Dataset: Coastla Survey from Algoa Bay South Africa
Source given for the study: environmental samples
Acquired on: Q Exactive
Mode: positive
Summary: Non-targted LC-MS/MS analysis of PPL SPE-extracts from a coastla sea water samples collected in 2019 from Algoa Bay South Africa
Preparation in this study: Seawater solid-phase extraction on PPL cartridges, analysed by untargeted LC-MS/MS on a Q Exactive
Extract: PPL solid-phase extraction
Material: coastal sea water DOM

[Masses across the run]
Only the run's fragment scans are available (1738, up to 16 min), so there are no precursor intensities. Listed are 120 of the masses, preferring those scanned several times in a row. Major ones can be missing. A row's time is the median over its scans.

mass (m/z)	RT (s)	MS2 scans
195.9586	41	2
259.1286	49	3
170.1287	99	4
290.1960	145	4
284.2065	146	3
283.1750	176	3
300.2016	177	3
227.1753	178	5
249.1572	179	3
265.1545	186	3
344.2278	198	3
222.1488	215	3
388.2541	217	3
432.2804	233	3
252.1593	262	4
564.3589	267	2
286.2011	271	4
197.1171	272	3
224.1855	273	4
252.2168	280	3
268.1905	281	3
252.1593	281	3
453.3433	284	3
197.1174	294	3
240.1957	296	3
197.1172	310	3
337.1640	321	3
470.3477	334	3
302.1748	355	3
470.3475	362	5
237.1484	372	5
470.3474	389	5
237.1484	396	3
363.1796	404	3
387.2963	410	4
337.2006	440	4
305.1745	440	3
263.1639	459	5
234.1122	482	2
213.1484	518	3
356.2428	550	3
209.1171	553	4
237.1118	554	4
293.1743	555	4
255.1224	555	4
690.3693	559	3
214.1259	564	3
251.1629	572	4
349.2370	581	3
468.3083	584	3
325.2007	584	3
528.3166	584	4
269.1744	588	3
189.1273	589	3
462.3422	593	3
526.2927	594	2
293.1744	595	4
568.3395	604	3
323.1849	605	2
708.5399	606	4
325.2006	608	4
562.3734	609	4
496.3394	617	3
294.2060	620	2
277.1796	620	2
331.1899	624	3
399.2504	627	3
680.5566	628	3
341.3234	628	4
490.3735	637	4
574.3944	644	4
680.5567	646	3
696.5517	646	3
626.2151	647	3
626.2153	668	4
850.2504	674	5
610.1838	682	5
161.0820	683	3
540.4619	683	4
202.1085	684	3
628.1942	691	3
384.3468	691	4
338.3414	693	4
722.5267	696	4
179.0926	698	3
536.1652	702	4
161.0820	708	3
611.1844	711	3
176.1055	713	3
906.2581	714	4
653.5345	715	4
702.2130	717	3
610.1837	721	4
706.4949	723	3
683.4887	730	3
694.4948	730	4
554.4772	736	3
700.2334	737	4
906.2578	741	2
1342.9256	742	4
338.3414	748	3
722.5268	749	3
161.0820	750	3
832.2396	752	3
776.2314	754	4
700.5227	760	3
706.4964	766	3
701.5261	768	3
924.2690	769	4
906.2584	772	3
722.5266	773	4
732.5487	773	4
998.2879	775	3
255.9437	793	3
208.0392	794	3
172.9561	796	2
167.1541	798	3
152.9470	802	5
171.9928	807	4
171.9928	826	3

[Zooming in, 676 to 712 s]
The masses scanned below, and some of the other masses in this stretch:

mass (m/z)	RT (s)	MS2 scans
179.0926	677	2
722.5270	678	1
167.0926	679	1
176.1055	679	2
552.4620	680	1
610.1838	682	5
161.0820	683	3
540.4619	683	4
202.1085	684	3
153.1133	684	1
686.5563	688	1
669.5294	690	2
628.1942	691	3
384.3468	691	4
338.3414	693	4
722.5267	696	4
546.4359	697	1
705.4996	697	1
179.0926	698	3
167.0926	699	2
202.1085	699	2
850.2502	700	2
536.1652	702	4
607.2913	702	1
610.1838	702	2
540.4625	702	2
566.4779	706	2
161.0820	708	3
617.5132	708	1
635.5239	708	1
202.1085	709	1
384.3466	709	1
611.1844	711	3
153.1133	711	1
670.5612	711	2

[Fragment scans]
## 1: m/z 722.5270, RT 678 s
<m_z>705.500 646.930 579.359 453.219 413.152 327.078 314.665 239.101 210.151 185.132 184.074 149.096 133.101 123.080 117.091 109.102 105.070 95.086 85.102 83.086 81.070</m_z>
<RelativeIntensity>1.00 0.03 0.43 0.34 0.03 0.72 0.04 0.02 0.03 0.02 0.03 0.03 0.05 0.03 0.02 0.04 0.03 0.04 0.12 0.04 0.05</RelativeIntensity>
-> Assigned product ions: 705.500 C45H70O4P+, 453.219 C27H34O4P+, 327.078 C18H16O4P+, 85.102 C6H13+. Best ion formula, uncertain: C45H73NO4P+. Confidence 0.51.
Candidates for C45H69O4P [M+NH4]+, with the chance of each: tris(4-nonylphenyl) phosphate, CCCCCCCCCc1ccc(OP(=O)(Oc2ccc(CCCCCCCCC)cc2)Oc2ccc(CCCCCCCCC)cc2)cc1: 20%; tris(2-nonylphenyl) phosphate, CCCCCCCCCc1ccccc1OP(=O)(Oc1ccccc1CCCCCCCCC)Oc1ccccc1CCCCCCCCC: 5%; (3-nonylphenyl) bis(4-nonylphenyl) phosphate, CCCCCCCCCc1ccc(OP(=O)(Oc2ccc(CCCCCCCCC)cc2)Oc2cccc(CCCCCCCCC)c2)cc1: 3%; CC(C)CCCCCCc1ccc(OP(=O)(Oc2ccc(CCCCCCC(C)C)cc2)Oc2ccc(CCCCCCC(C)C)cc2)cc1 (in silico): 3%; not listed: 69%

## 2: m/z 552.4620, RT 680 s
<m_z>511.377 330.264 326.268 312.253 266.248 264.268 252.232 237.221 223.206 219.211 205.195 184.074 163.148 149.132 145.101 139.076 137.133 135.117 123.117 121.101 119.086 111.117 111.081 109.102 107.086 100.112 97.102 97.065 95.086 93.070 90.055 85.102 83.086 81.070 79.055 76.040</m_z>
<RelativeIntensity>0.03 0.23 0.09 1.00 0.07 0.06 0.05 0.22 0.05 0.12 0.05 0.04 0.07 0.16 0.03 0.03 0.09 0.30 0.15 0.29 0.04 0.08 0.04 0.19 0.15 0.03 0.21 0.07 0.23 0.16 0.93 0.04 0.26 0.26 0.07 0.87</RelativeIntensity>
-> Peaks explained: 312.253 C18H34NO3+, 90.055 C3H8NO2+, 76.040 C2H6NO2+. The ion is C33H62NO5+. Confidence 1.00.

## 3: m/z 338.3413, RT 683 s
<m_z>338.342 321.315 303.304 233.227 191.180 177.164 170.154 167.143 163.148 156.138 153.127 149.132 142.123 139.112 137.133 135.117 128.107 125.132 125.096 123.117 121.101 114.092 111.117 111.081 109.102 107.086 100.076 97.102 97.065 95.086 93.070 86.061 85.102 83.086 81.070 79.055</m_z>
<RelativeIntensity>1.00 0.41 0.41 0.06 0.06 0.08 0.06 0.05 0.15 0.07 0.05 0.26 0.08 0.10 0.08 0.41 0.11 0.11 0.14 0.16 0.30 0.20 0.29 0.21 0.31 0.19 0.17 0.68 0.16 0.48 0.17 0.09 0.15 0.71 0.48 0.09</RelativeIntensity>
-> Peaks explained: 97.102 C7H13+, 95.086 C7H11+, 83.086 C6H11+, 81.070 C6H9+. The ion is C22H44NO+. Confidence 1.00. Likely class: Fatty Acyls.

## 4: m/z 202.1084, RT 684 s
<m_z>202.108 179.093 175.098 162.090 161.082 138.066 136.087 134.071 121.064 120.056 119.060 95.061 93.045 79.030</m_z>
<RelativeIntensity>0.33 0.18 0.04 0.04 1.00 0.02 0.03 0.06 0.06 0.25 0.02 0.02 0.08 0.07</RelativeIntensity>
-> Assigned ions: 161.082 C8H9N4+, 120.056 C6H6N3+, 93.045 C5H5N2+. The ion is C10H12N5+. Confidence 0.99.

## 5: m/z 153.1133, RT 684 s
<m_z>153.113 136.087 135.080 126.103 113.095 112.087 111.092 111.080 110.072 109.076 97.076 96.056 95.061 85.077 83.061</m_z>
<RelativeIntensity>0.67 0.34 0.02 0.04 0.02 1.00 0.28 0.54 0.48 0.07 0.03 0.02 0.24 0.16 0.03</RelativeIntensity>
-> Assigned ions: 136.087 C7H10N3+, 112.087 C5H10N3+, 111.092 C6H11N2+, 110.072 C5H8N3+, 95.061 C5H7N2+, 85.077 C4H9N2+. The ion is C7H13N4+. Confidence 1.00.

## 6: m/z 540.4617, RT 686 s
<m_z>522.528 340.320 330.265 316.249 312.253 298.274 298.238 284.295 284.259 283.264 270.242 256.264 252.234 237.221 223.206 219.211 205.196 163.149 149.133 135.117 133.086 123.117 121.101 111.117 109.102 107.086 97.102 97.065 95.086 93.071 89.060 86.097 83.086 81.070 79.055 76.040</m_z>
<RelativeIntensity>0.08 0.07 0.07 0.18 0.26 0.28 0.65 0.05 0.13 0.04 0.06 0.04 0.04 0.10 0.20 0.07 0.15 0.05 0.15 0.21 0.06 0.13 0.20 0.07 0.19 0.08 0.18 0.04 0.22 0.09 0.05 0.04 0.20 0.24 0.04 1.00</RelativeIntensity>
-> The ion is C32H62NO5+. Confidence 1.00. Likely class: Carboxylic acids and derivatives.

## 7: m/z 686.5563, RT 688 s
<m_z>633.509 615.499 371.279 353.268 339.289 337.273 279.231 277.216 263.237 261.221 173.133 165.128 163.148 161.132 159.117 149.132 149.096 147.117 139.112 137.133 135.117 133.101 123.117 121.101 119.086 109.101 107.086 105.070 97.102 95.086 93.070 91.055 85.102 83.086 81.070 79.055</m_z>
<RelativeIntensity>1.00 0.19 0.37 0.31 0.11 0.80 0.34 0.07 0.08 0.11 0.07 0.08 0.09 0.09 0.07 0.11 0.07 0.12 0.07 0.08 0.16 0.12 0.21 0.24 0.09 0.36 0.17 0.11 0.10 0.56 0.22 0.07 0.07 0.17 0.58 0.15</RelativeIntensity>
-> Fragment formulas: 633.509 C39H69O6+, 337.273 C21H37O3+. Best ion formula, uncertain: C39H76NO8+.

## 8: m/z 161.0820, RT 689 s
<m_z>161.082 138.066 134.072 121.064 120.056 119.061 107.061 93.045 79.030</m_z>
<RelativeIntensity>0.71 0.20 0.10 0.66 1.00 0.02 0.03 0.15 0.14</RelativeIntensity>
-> The ion is C8H9N4+. Confidence 1.00.

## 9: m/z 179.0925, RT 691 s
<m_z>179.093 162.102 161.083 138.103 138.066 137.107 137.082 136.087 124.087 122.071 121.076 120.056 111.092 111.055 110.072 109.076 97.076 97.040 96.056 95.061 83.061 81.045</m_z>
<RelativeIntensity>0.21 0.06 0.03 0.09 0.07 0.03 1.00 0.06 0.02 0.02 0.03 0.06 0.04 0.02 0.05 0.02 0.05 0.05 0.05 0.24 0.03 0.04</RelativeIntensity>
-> Assigned ions: 138.066 C6H8N3O+, 137.082 C6H9N4+, 95.061 C5H7N2+. The ion is C8H11N4O+. Confidence 0.96.

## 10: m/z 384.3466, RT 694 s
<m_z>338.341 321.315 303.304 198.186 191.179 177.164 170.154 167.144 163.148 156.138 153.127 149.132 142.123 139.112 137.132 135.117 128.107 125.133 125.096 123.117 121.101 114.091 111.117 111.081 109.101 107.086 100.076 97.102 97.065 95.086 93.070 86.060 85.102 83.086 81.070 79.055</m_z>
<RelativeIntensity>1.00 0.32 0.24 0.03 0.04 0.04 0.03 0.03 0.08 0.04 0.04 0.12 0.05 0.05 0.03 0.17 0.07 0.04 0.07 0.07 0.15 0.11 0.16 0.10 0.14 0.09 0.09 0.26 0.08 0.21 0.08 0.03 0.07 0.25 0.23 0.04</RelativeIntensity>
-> Ion C23H46NO3+, likely [M+H]+ of C23H45NO3; structure open. Confidence 0.98.
Candidates for C23H45NO3 [M+H]+, with the chance of each: 23-amino-23-oxotricosanoic acid, NC(=O)CCCCCCCCCCCCCCCCCCCCCC(=O)O: 14%; not listed: 86%

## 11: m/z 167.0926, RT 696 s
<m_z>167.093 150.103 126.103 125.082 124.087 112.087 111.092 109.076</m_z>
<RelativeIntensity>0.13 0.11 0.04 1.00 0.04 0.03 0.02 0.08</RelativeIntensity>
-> Assigned product ions: 125.082 C5H9N4+, 124.087 C6H10N3+, 109.076 C6H9N2+. Ion C7H11N4O+, likely [M+H]+ of C7H10N4O; structure open. Confidence 0.91. Likely class: Organonitrogen compounds.
Candidates for C7H10N4O [M+H]+, with the chance of each: CC(=O)Nc1nc(C)nc(C)n1 (in silico): 9%; CC(=O)Nc1nnc(C)c(C)n1 (in silico): 5%; N-(4-amino-2-methylpyrimidin-5-yl)acetamide, CC(=O)Nc1cnc(C)nc1N: 4%; not listed: 82%

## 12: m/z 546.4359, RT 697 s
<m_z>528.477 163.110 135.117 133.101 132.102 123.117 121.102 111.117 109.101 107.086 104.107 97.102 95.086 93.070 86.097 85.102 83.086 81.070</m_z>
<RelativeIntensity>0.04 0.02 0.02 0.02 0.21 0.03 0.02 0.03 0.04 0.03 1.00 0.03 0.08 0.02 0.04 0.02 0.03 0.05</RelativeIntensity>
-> By mass alone: 104.107 C5H14NO+, 95.086 C7H11+, 81.070 C6H9+. Often a marker: 104.107 (choline); isomers are possible. Ranked ion formulas (unconfirmed): C30H60NO7+ 0.86. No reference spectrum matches.

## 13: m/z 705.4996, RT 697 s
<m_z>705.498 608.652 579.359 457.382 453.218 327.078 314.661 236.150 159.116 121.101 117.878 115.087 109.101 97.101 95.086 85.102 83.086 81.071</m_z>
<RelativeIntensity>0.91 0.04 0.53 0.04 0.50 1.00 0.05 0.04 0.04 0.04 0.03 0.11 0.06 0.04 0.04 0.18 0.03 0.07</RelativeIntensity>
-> By mass alone: 115.087 C5H11N2O+, 109.101 C8H13+, 85.102 C6H13+, 81.071 C6H9+. No formula scored well. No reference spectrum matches.

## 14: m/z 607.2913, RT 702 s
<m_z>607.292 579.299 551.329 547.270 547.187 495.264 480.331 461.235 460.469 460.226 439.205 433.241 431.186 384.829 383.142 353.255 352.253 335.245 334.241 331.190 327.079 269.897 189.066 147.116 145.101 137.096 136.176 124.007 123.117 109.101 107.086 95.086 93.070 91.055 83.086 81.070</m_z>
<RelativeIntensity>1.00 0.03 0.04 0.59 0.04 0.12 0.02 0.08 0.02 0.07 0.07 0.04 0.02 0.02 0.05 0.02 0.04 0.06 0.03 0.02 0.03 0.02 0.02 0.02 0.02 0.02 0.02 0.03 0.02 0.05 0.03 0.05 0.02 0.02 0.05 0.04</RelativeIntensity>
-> Losses from the precursor: C6H10O4 to 461.235. Assigned product ions: 547.270 C34H35N4O3+, 383.142 C24H19N2O3+, 109.101 C8H13+, 95.086 C7H11+, 83.086 C6H11+, 81.070 C6H9+. Best ion formula, uncertain: C36H39N4O5+. Confidence 0.55.

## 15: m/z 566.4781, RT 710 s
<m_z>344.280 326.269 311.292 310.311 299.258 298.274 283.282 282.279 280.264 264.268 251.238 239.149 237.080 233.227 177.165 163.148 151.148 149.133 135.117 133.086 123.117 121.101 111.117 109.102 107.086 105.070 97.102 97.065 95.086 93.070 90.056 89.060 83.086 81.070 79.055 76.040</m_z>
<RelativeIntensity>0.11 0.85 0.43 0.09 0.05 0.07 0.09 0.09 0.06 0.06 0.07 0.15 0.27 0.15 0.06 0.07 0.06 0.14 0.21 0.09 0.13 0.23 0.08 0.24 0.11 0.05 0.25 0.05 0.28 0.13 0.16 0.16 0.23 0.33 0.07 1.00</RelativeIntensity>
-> Assigned product ions: 326.269 C19H36NO3+, 81.070 C6H9+, 76.040 C2H6NO2+. Ion C34H64NO5+, likely [M+H]+ of C34H63NO5; structure open. Confidence 0.96. Likely class: Carboxylic acids and derivatives.
Candidates for C34H63NO5 [M+H]+, with the chance of each: CC(C)CCCCCCCC=CCCC(=O)OC(CCCCCCCCCCCC(C)C)CC(=O)NCC(=O)O: 19%; CCCCCC=CCCCCCCCC(=O)OC(CCCCCCCC)CCCCCCCC(=O)NCC(=O)O: 6%; not listed: 75%

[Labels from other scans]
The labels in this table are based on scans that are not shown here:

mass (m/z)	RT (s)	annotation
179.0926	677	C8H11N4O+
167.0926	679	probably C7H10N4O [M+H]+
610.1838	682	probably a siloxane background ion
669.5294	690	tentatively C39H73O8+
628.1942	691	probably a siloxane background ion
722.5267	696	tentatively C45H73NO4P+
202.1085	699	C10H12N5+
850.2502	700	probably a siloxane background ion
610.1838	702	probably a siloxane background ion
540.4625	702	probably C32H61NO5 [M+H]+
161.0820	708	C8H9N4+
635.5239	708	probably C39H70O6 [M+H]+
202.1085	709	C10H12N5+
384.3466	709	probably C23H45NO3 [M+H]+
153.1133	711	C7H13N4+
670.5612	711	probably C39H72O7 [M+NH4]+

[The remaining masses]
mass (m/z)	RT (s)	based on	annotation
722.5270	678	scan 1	tentatively C45H73NO4P+
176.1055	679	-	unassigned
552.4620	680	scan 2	C33H62NO5+
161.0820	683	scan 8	C8H9N4+
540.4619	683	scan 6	C32H62NO5+
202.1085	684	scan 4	C10H12N5+
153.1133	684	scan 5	C7H13N4+
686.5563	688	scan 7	tentatively C39H76NO8+
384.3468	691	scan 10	probably C23H45NO3 [M+H]+
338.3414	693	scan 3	C22H44NO+
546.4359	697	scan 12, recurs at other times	unassigned (perhaps background, or a peak's tail)
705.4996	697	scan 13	unassigned
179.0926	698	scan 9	C8H11N4O+
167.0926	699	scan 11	probably C7H10N4O [M+H]+
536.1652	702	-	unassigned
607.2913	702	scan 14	tentatively C36H39N4O5+
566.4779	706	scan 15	probably C34H63NO5 [M+H]+
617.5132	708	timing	probably [M+H-H2O]+ of the molecule that gives 635.5239 (C39H70O6)
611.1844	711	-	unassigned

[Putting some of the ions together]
- At 708 s, 2 masses probably come from one molecule, C39H70O6: 635.5239 [M+H]+ and 617.5132 [M+H-H2O]+.